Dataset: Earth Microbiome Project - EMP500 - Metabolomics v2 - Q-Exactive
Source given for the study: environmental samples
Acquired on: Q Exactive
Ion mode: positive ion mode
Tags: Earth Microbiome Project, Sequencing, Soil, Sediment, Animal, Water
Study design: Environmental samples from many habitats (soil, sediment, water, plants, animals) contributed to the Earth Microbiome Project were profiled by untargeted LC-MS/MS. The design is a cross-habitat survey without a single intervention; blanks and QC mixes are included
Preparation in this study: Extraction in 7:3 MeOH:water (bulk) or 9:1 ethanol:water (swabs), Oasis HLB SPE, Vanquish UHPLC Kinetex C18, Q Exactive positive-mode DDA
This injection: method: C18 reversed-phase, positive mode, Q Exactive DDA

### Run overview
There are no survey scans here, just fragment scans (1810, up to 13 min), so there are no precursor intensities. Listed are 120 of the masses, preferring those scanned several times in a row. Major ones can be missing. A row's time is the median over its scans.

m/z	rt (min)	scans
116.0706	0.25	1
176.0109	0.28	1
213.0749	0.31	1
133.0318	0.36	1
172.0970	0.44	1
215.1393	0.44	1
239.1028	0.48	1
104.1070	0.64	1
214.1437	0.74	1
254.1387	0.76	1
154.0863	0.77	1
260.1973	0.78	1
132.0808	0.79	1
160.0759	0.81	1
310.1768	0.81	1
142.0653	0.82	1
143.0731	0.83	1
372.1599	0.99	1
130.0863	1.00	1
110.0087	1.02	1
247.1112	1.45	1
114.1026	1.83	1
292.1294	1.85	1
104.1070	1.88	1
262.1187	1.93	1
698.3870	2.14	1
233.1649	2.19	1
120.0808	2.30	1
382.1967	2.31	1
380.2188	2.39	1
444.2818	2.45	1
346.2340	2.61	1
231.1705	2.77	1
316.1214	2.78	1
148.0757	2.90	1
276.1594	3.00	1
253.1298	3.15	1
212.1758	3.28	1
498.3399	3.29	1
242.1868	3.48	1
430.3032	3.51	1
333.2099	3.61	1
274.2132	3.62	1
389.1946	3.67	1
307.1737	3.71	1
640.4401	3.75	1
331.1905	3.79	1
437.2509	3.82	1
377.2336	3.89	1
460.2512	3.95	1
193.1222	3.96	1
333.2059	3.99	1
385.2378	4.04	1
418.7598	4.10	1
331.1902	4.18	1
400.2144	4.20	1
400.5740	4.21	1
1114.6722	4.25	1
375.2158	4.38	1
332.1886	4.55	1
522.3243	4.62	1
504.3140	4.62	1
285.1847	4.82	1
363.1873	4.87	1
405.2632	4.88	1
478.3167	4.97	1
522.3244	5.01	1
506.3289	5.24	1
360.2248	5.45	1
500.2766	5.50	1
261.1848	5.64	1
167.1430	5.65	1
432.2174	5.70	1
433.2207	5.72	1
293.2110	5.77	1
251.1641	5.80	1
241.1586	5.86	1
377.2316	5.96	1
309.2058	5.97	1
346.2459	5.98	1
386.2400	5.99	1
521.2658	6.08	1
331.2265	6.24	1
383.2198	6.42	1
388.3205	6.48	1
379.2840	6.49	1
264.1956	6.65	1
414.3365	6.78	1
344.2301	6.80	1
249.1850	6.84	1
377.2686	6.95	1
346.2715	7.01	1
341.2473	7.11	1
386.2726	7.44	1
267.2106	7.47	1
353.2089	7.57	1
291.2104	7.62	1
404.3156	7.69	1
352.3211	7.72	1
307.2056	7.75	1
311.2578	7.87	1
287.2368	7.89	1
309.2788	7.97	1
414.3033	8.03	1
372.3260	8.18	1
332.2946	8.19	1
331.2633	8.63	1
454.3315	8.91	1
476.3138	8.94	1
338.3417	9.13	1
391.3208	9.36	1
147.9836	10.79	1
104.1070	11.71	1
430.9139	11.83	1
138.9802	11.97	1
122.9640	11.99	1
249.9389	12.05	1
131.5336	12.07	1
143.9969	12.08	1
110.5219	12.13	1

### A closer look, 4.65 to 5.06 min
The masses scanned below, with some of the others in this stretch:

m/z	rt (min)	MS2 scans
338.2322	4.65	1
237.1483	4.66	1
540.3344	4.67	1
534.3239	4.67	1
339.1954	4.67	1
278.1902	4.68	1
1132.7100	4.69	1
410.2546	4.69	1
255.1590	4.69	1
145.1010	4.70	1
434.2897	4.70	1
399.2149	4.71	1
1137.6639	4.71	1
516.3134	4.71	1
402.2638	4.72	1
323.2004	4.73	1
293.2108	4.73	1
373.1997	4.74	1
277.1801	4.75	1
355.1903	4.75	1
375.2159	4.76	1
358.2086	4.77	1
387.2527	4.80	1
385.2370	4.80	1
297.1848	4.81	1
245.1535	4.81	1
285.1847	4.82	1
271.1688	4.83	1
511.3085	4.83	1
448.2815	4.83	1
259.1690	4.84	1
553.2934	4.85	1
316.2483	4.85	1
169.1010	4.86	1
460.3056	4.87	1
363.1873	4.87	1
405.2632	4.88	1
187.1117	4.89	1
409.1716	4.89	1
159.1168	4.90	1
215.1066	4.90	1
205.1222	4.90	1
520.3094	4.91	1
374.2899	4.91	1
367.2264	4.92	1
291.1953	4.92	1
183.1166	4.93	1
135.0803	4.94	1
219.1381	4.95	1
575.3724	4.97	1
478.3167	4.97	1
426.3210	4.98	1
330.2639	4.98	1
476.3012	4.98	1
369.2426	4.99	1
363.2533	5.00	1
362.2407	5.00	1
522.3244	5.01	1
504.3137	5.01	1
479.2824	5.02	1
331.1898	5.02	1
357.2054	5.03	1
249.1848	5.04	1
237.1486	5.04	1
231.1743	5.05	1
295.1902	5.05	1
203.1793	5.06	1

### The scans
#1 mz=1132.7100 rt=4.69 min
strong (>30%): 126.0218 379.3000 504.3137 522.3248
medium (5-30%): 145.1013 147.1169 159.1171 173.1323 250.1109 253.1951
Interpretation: Best ion formula, uncertain: C58H106N3O14S2+. (p = 0.85). Class: Steroids and steroid derivatives. Another ion of the same compound would help confirm this.
Annotated peaks: 253.1951 C19H25+; 250.1109 C10H20NO4S+; 173.1323 C13H17+; 159.1171 C12H15+; 147.1169 C11H15+; 145.1013 C11H13+; 126.0218 C2H8NO3S+

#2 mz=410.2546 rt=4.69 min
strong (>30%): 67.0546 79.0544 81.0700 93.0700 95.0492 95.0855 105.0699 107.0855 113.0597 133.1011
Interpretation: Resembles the [M+NH4]+ spectrum of 7-hydroxy-1,4a-dimethyl-9-oxo-7-propan-2-yl-2,3,4,4b,5,6,10,10a-octahydrophenanthrene-1-carboxylic acid (CC(C)C1(O)C=C2C(=O)CC3C(C)(C(=O)O)CCCC3(C)C2CC1, m/z 352.2482); the precursor differs by +C2H2O2. Likely C22H32O6, observed as [M+NH4]+. Treat the relationship as a lead only.
Annotated peaks: 133.1011 C10H13+; 113.0597 C6H9O2+; 107.0855 C8H11+; 105.0699 C8H9+; 95.0855 C7H11+; 95.0492 C6H7O+; 93.0700 C7H9+; 81.0700 C6H9+; 79.0544 C6H7+; 67.0546 C5H7+

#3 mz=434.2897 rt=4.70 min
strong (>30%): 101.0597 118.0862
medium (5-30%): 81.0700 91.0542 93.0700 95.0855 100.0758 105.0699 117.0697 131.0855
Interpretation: Composition C25H40NO5+; not identified further. (p = 0.98).
Annotated peaks: 131.0855 C10H11+; 118.0862 C5H12NO2+; 117.0697 C9H9+; 105.0699 C8H9+; 101.0597 C5H9O2+; 100.0758 C5H10NO+; 95.0855 C7H11+; 93.0700 C7H9+; 91.0542 C7H7+; 81.0700 C6H9+

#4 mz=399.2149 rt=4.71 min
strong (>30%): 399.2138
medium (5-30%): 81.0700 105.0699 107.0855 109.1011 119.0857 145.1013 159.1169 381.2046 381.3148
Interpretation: Best ion formula, uncertain: C22H32NaO5+. (p = 0.70).
Annotated peaks: 399.2138 C22H32NaO5+ precursor; 381.2046 C22H30NaO4+ loss of H2O; 159.1169 C12H15+; 145.1013 C11H13+; 119.0857 C9H11+; 109.1011 C8H13+; 107.0855 C8H11+; 105.0699 C8H9+; 81.0700 C6H9+

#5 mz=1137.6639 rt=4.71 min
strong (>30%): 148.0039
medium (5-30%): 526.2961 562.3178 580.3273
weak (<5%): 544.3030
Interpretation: C58H102N2NaO14S2+; most likely C29H51NO7S as [2M+Na]+. No structure assigned. (p = 0.81) Class: Steroids and steroid derivatives. Another ion of the same compound would help confirm this.

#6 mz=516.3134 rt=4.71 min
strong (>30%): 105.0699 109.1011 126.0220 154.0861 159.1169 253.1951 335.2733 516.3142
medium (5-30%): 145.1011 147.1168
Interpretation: Ranked ion formulas (unconfirmed): C30H46NO4S+, score 0.65. If C30H46NO4S+: peaks explained: 335.2733 C25H35+, 253.1951 C19H25+, 159.1169 C12H15+, 154.0861 C8H12NO2+, 147.1168 C11H15+, 145.1011 C11H13+, 126.0220 C2H8NO3S+, 109.1011 C8H13+, 105.0699 C8H9+. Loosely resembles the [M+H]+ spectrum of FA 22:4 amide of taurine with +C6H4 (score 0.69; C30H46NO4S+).

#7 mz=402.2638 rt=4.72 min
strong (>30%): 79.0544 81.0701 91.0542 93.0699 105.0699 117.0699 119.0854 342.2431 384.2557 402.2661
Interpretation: Composition C24H36NO4+; not identified further. (p = 0.99).
Annotated peaks: 402.2661 C24H36NO4+ precursor; 342.2431 C22H32NO2+ loss of C2H4O2; 119.0854 C9H11+; 117.0699 C9H9+; 105.0699 C8H9+; 93.0699 C7H9+; 91.0542 C7H7+; 81.0701 C6H9+; 79.0544 C6H7+

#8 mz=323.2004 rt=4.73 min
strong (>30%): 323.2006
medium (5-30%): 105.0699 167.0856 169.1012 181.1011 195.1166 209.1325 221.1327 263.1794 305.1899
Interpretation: Composition C22H27O2+; not identified further. (p = 1.00).
Annotated peaks: 323.2006 C22H27O2+ precursor; 305.1899 C22H25O+ loss of H2O; 263.1794 C20H23+ loss of C2H4O2; 221.1327 C17H17+ loss of C5H10O2; 209.1325 C16H17+ loss of C6H10O2; 195.1166 C15H15+ loss of C7H12O2; 181.1011 C14H13+ loss of C8H14O2; 169.1012 C13H13+ loss of C9H14O2; 167.0856 C13H11+ loss of C9H16O2; 105.0699 C8H9+

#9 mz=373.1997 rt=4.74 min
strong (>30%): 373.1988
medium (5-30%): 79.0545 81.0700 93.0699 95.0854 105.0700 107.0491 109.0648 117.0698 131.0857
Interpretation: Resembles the [M+H]+ spectrum of Canrenoic acid (CC12CCC(=O)C=C1C=CC1C2CCC2(C)C1CCC2(O)CCC(=O)O, m/z 359.2217); the precursor differs by +O -H2. Formula C22H28O5, [M+H]+. Reads as CH2 oxidized to a carbonyl. Treat the relationship as a lead only.
Annotated peaks: 373.1988 C22H29O5+ precursor; 131.0857 C10H11+; 117.0698 C9H9+; 109.0648 C7H9O+; 107.0491 C7H7O+; 105.0700 C8H9+; 95.0854 C7H11+; 93.0699 C7H9+; 81.0700 C6H9+; 79.0545 C6H7+

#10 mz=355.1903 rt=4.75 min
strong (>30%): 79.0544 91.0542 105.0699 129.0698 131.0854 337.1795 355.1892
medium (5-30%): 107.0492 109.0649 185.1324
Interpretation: Comes out with scan 9, and the two masses fit one molecule, C22H28O5, as [M+H]+ there and [M+H-H2O]+ here. So this ion is probably C22H27O4+.
Annotated peaks: 355.1892 C22H27O4+ precursor; 337.1795 C22H25O3+ loss of H2O; 185.1324 C14H17+ loss of C8H10O4; 131.0854 C10H11+; 129.0698 C10H9+; 109.0649 C7H9O+; 107.0492 C7H7O+; 105.0699 C8H9+; 91.0542 C7H7+; 79.0544 C6H7+

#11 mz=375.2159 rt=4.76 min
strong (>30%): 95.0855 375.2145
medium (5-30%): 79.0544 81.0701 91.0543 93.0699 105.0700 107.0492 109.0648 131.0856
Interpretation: Composition C22H31O5+; not identified further. (p = 1.00).
Annotated peaks: 375.2145 C22H31O5+ precursor; 131.0856 C10H11+; 109.0648 C7H9O+; 107.0492 C7H7O+; 105.0700 C8H9+; 95.0855 C7H11+; 93.0699 C7H9+; 91.0543 C7H7+; 81.0701 C6H9+; 79.0544 C6H7+

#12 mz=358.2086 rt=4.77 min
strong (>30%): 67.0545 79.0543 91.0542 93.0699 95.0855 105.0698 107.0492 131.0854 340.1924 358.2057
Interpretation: Best ion formula, uncertain: C22H29O4+. What was isolated is the M+1 isotope of that ion. (p = 0.53)

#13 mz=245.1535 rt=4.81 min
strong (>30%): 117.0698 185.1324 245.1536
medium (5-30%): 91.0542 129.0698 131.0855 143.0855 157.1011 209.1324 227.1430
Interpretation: Mass differences fit H2O to 227.1430, 2 H2O to 209.1324, C2H4O2 to 185.1324. By mass alone: 157.1011 C12H13+, 143.0855 C11H11+, 131.0855 C10H11+, 129.0698 C10H9+, 117.0698 C9H9+, 91.0542 C7H7+.

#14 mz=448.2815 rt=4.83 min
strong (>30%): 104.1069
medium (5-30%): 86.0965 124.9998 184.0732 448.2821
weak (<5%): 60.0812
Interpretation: Best ion formula, uncertain: C22H43NO6P+. (p = 0.64). Class: Glycerophospholipids.
Annotated peaks: 448.2821 C22H43NO6P+ precursor; 184.0732 C5H15NO4P+; 124.9998 C2H6O4P+; 104.1069 C5H14NO+; 86.0965 C5H12N+; 60.0812 C3H10N+

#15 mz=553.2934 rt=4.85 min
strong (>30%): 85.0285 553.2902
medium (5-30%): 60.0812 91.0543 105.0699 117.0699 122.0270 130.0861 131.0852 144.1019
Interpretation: By mass alone: 144.1019 C7H14NO2+, 131.0852 C10H11+, 130.0861 C6H12NO2+, 117.0699 C9H9+, 105.0699 C8H9+, 91.0543 C7H7+, 85.0285 C4H5O2+, 60.0812 C3H10N+. Ranked ion formulas (unconfirmed): C28H45N2O7S+, score 0.33.

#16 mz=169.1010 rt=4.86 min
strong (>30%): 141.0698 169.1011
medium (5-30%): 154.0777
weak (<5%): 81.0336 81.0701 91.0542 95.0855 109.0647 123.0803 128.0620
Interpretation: Composition C13H13+; not identified further. (p = 0.99).
Annotated peaks: 169.1011 C13H13+ precursor; 154.0777 C12H10+•; 141.0698 C11H9+ loss of C2H4; 91.0542 C7H7+ loss of C6H6; 81.0701 C6H9+ loss of C7H4

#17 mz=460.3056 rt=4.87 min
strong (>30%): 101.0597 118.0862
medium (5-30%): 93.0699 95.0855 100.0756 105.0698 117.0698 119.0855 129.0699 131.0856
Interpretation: Composition C27H42NO5+; not identified further. (p = 0.91).
Annotated peaks: 131.0856 C10H11+; 129.0699 C10H9+; 119.0855 C9H11+; 118.0862 C5H12NO2+; 117.0698 C9H9+; 105.0698 C8H9+; 101.0597 C5H9O2+; 100.0756 C5H10NO+; 95.0855 C7H11+; 93.0699 C7H9+

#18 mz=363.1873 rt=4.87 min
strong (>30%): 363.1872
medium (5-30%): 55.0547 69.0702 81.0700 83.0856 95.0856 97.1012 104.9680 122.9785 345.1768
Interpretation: Mass differences fit H2O to 345.1768. By mass alone: 97.1012 C7H13+, 95.0856 C7H11+, 83.0856 C6H11+, 81.0700 C6H9+, 69.0702 C5H9+, 55.0547 C4H7+.

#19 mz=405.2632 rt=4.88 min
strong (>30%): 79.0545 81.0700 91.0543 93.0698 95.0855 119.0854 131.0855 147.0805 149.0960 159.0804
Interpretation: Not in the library, but it fragments like 7-hydroxy-1,4a-dimethyl-9-oxo-7-propan-2-yl-2,3,4,4b,5,6,10,10a-octahydrophenanthrene-1-carboxylic acid (CC(C)C1(O)C=C2C(=O)CC3C(C)(C(=O)O)CCCC3(C)C2CC1) offset by +70.0419 = +C4H6O. Likely C24H36O5, observed as [M+H]+. The formula is firmer than the structure.
Annotated peaks: 159.0804 C11H11O+; 149.0960 C10H13O+; 147.0805 C10H11O+; 131.0855 C10H11+; 119.0854 C9H11+; 95.0855 C7H11+; 93.0698 C7H9+; 91.0543 C7H7+; 81.0700 C6H9+; 79.0545 C6H7+

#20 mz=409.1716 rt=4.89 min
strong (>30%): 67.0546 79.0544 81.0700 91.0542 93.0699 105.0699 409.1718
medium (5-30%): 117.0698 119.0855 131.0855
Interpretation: By mass alone: 131.0855 C10H11+, 119.0855 C9H11+, 117.0698 C9H9+, 105.0699 C8H9+, 93.0699 C7H9+, 91.0542 C7H7+, 81.0700 C6H9+, 79.0544 C6H7+, 67.0546 C5H7+. Ranked ion formulas (unconfirmed): C17H29O11+, score 0.43.

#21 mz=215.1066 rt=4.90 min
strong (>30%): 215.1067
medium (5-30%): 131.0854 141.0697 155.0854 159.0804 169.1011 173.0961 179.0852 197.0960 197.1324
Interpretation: Composition C14H15O2+; not identified further. (p = 1.00).
Annotated peaks: 215.1067 C14H15O2+ precursor; 197.0960 C14H13O+ loss of H2O; 179.0852 C14H11+ loss of 2 H2O; 173.0961 C12H13O+ loss of C2H2O; 169.1011 C13H13+ loss of CH2O2; 159.0804 C11H11O+ loss of C3H4O; 155.0854 C12H11+ loss of C2H4O2; 141.0697 C11H9+ loss of C3H6O2; 131.0854 C10H11+ loss of C4H4O2

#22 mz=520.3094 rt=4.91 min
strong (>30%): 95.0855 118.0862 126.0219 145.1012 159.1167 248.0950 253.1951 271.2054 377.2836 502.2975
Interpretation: Best ion formula, uncertain: C29H46NO5S+. Another ion of the same compound would help confirm this. (p = 0.61).
Annotated peaks: 502.2975 C29H44NO4S+ loss of H2O; 377.2836 C27H37O+; 271.2054 C19H27O+; 253.1951 C19H25+; 248.0950 C10H18NO4S+; 159.1167 C12H15+; 145.1012 C11H13+; 126.0219 C2H8NO3S+; 118.0862 C5H12NO2+; 95.0855 C7H11+

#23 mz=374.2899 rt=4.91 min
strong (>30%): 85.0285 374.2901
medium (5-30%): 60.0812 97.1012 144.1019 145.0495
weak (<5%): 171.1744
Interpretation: Fragments are those of a acylcarnitine. Mass fits CAR 13:0;O, C20H39NO5, as [M+H]+.
Annotated peaks: 374.2901 C20H40NO5+ precursor; 145.0495 C6H9O4+; 144.1019 C7H14NO2+; 97.1012 C7H13+; 85.0285 C4H5O2+; 60.0812 C3H10N+

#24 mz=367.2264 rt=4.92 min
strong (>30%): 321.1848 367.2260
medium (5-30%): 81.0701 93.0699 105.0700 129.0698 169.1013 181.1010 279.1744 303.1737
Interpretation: Composition C24H31O3+; not identified further. (p = 0.99).
Annotated peaks: 367.2260 C24H31O3+ precursor; 321.1848 C22H25O2+ loss of C2H6O; 303.1737 C22H23O+; 279.1744 C20H23O+ loss of C4H8O2; 181.1010 C14H13+ loss of C10H18O3; 169.1013 C13H13+ loss of C11H18O3; 129.0698 C10H9+; 105.0700 C8H9+; 93.0699 C7H9+; 81.0701 C6H9+

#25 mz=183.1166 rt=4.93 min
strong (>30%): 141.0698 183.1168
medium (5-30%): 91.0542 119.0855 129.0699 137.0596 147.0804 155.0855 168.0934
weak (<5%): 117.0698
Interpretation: Composition C14H15+; not identified further. (p = 1.00).
Annotated peaks: 183.1168 C14H15+ precursor; 168.0934 C13H12+•; 155.0855 C12H11+ loss of C2H4; 141.0698 C11H9+ loss of C3H6; 129.0699 C10H9+ loss of C4H6; 119.0855 C9H11+ loss of C5H4; 117.0698 C9H9+ loss of C5H6; 91.0542 C7H7+ loss of C7H8

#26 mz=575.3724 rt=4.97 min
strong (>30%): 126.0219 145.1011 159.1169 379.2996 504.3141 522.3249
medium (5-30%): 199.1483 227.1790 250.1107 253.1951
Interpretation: [M+NH4]+ of C29H51NO7S; a weak lead is CC(CCCC(C)C1CCC2C3C(O)CC4CC(O)CCC4(C)C3CC(O)C12C)C(=O)NCCS(=O)(=O)O or something close to it. (p = 0.52). Class: Steroids and steroid derivatives.
Annotated peaks: 522.3249 C29H48NO5S+ loss of 2 H2O + NH3; 504.3141 C29H46NO4S+; 253.1951 C19H25+; 250.1107 C10H20NO4S+; 227.1790 C17H23+; 199.1483 C15H19+; 159.1169 C12H15+; 145.1011 C11H13+; 126.0219 C2H8NO3S+
Structure candidates for C29H51NO7S [M+NH4]+, most likely first: CC(CCCC(C)C1CCC2C3C(O)CC4CC(O)CCC4(C)C3CC(O)C12C)C(=O)NCCS(=O)(=O)O: 27%; CC(CCCC(C)C1CCC2C3C(O)CC4CC(O)CC(O)C4(C)C3CCC12C)C(=O)NCCS(=O)(=O)O: 3%; not listed: 70%

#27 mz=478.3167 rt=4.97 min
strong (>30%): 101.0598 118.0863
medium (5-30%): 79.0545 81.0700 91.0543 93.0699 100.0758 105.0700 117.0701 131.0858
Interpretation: Best ion formula, uncertain: C27H44NO6+. (p = 0.77).
Annotated peaks: 131.0858 C10H11+; 118.0863 C5H12NO2+; 117.0701 C9H9+; 105.0700 C8H9+; 101.0598 C5H9O2+; 100.0758 C5H10NO+; 93.0699 C7H9+; 91.0543 C7H7+; 81.0700 C6H9+; 79.0545 C6H7+

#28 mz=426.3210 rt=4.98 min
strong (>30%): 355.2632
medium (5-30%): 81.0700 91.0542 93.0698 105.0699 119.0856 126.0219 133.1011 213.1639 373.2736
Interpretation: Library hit: cholic acid; C24H40O5; [M+NH4]+; C12(C)CCC(O)CC1CC(O)C1C2CC(O)C2(C)C(C(C)CCC(=O)O)CCC12. Belongs to Lipids and lipid-like molecules > Steroids and steroid derivatives.
Annotated peaks: 373.2736 C24H37O3+ loss of 2 H2O + NH3; 355.2632 C24H35O2+; 213.1639 C16H21+; 133.1011 C10H13+; 119.0856 C9H11+; 105.0699 C8H9+; 93.0698 C7H9+; 91.0542 C7H7+; 81.0700 C6H9+

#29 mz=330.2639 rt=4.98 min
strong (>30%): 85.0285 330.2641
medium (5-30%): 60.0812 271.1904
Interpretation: Level 3: CAR 11:0 | C18H35NO4 | [M+H]+.
Annotated peaks: 330.2641 C18H36NO4+ precursor; 271.1904 C15H27O4+ loss of C3H9N; 85.0285 C4H5O2+; 60.0812 C3H10N+

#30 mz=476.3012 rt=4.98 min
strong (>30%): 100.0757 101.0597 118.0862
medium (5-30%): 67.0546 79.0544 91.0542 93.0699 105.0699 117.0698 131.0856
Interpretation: Composition C27H42NO6+; not identified further. (p = 0.93).
Annotated peaks: 131.0856 C10H11+; 118.0862 C5H12NO2+; 117.0698 C9H9+; 105.0699 C8H9+; 101.0597 C5H9O2+; 100.0757 C5H10NO+; 93.0699 C7H9+; 91.0542 C7H7+; 79.0544 C6H7+; 67.0546 C5H7+

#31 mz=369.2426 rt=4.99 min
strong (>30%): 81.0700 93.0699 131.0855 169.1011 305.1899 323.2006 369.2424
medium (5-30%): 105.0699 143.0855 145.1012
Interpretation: Composition C24H33O3+; not identified further. (p = 1.00). Class: Fatty Acyls.
Annotated peaks: 369.2424 C24H33O3+ precursor; 323.2006 C22H27O2+ loss of C2H6O; 305.1899 C22H25O+; 169.1011 C13H13+; 145.1012 C11H13+; 143.0855 C11H11+; 131.0855 C10H11+; 105.0699 C8H9+; 93.0699 C7H9+; 81.0700 C6H9+

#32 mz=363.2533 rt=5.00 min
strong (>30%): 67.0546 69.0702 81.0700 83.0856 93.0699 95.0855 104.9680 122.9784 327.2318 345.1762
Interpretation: Composition C22H35O4+; not identified further. (p = 1.00).
Annotated peaks: 327.2318 C22H31O2+ loss of 2 H2O; 95.0855 C7H11+; 93.0699 C7H9+; 83.0856 C6H11+; 81.0700 C6H9+; 69.0702 C5H9+; 67.0546 C5H7+

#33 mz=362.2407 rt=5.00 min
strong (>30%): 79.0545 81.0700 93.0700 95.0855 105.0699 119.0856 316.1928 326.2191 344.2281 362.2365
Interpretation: C22H33O4+; most likely C22H32O4 as [M+H]+. No structure assigned. What was isolated is the M+1 isotope of that ion. (p = 0.75)

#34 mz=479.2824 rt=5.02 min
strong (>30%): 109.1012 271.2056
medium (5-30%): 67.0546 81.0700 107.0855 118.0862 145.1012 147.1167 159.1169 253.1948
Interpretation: Best ion formula, uncertain: C27H43O5S+. (p = 0.69).
Annotated peaks: 271.2056 C19H27O+; 253.1948 C19H25+; 159.1169 C12H15+; 147.1167 C11H15+; 145.1012 C11H13+; 109.1012 C8H13+; 107.0855 C8H11+; 81.0700 C6H9+; 67.0546 C5H7+

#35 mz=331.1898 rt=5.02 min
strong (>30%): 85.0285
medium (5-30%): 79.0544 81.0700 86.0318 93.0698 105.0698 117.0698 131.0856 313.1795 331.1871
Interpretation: Composition C20H27O4+; not identified further. (p = 0.99).
Annotated peaks: 331.1871 C20H27O4+ precursor; 313.1795 C20H25O3+ loss of H2O; 131.0856 C10H11+; 117.0698 C9H9+; 105.0698 C8H9+; 93.0698 C7H9+; 85.0285 C4H5O2+; 81.0700 C6H9+; 79.0544 C6H7+

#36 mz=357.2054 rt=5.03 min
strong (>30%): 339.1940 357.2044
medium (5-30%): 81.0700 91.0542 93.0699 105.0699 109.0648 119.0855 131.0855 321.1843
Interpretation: Composition C22H29O4+; not identified further. (p = 0.94).
Annotated peaks: 357.2044 C22H29O4+ precursor; 321.1843 C22H25O2+ loss of 2 H2O; 131.0855 C10H11+; 119.0855 C9H11+; 109.0648 C7H9O+; 105.0699 C8H9+; 93.0699 C7H9+; 91.0542 C7H7+; 81.0700 C6H9+

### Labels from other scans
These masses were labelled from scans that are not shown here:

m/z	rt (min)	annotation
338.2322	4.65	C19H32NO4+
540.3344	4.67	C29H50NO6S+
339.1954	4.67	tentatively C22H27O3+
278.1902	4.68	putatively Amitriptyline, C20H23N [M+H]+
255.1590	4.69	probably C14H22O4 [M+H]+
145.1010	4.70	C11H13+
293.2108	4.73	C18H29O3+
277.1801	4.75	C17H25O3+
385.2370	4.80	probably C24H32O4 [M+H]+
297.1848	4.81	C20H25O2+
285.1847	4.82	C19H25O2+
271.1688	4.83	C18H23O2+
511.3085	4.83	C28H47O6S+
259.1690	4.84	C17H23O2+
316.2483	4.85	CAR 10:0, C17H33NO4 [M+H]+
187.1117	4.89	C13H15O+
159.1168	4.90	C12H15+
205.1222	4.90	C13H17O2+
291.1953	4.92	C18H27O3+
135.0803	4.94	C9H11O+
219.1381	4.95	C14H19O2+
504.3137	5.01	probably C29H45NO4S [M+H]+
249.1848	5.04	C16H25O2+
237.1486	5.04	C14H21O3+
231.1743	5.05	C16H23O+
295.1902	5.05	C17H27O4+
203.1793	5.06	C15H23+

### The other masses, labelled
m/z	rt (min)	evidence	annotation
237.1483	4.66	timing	probably [M+H-H2O]+ of the molecule that gives 255.1590 (C14H22O4)
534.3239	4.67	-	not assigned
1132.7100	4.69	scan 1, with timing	probably [2M+NH4]+ of the molecule that gives 1137.6639 (C29H51NO7S)
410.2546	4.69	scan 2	probably C22H32O6 [M+NH4]+
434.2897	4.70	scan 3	C25H40NO5+
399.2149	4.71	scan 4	tentatively C22H32NaO5+
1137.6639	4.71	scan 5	probably C29H51NO7S [2M+Na]+
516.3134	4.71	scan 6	not assigned
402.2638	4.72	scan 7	C24H36NO4+
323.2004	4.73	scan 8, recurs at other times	C22H27O2+ (perhaps background, or a peak's tail)
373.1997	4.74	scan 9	probably C22H28O5 [M+H]+
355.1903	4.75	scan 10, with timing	probably [M+H-H2O]+ of the molecule that gives 373.1997 (C22H28O5)
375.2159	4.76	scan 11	C22H31O5+
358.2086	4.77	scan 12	perhaps an isotope peak of C22H29O4+
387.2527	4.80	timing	probably [M+H-H2O]+ of the molecule that gives 405.2632 (C24H36O5)
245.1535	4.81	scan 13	not assigned
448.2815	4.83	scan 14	tentatively C22H43NO6P+
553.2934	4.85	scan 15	not assigned
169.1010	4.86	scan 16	C13H13+
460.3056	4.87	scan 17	C27H42NO5+
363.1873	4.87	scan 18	not assigned
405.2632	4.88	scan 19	probably C24H36O5 [M+H]+
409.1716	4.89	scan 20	not assigned
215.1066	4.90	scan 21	C14H15O2+
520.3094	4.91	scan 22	tentatively C29H46NO5S+
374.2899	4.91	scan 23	CAR 13:0;O, C20H39NO5 [M+H]+
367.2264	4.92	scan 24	C24H31O3+
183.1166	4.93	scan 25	C14H15+
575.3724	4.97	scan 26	tentatively CC(CCCC(C)C1CCC2C3C(O)CC4CC(O)CCC4(C)C3CC(O)C12C)C(=O)NCCS(=O)(=O)O or an isomer, C29H51NO7S [M+NH4]+
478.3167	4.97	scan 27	tentatively C27H44NO6+
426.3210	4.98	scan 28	putatively cholic acid, C24H40O5 [M+NH4]+
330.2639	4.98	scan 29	CAR 11:0, C18H35NO4 [M+H]+
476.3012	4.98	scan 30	C27H42NO6+
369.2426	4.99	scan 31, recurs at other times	C24H33O3+ (perhaps background, or a peak's tail)
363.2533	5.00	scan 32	C22H35O4+
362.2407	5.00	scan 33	perhaps an isotope peak of C22H33O4+
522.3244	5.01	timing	probably [M+H-2H2O]+ of the molecule that gives 575.3724 (C29H51NO7S)
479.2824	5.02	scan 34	tentatively C27H43O5S+
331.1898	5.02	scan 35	C20H27O4+
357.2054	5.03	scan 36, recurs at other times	C22H29O4+ (perhaps background, or a peak's tail)

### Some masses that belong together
- At 4.69 min, 2 masses probably come from one molecule, C14H22O4: 255.1590 [M+H]+ and 237.1483 [M+H-H2O]+.
- At 4.71 min, 2 masses probably come from one molecule, C29H51NO7S: 1137.6639 [2M+Na]+ and 1132.7100 [2M+NH4]+.
- At 4.74 min, 2 masses probably come from one molecule, C22H28O5: 373.1997 [M+H]+ and 355.1903 [M+H-H2O]+.
- At 4.88 min, 2 masses probably come from one molecule, C24H36O5: 405.2632 [M+H]+ and 387.2527 [M+H-H2O]+.
- At 4.97 min, 2 masses probably come from one molecule, tentatively CC(CCCC(C)C1CCC2C3C(O)CC4CC(O)CCC4(C)C3CC(O)C12C)C(=O)NCCS(=O)(=O)O or an isomer (C29H51NO7S): 575.3724 [M+NH4]+ and 522.3244 [M+H-2H2O]+.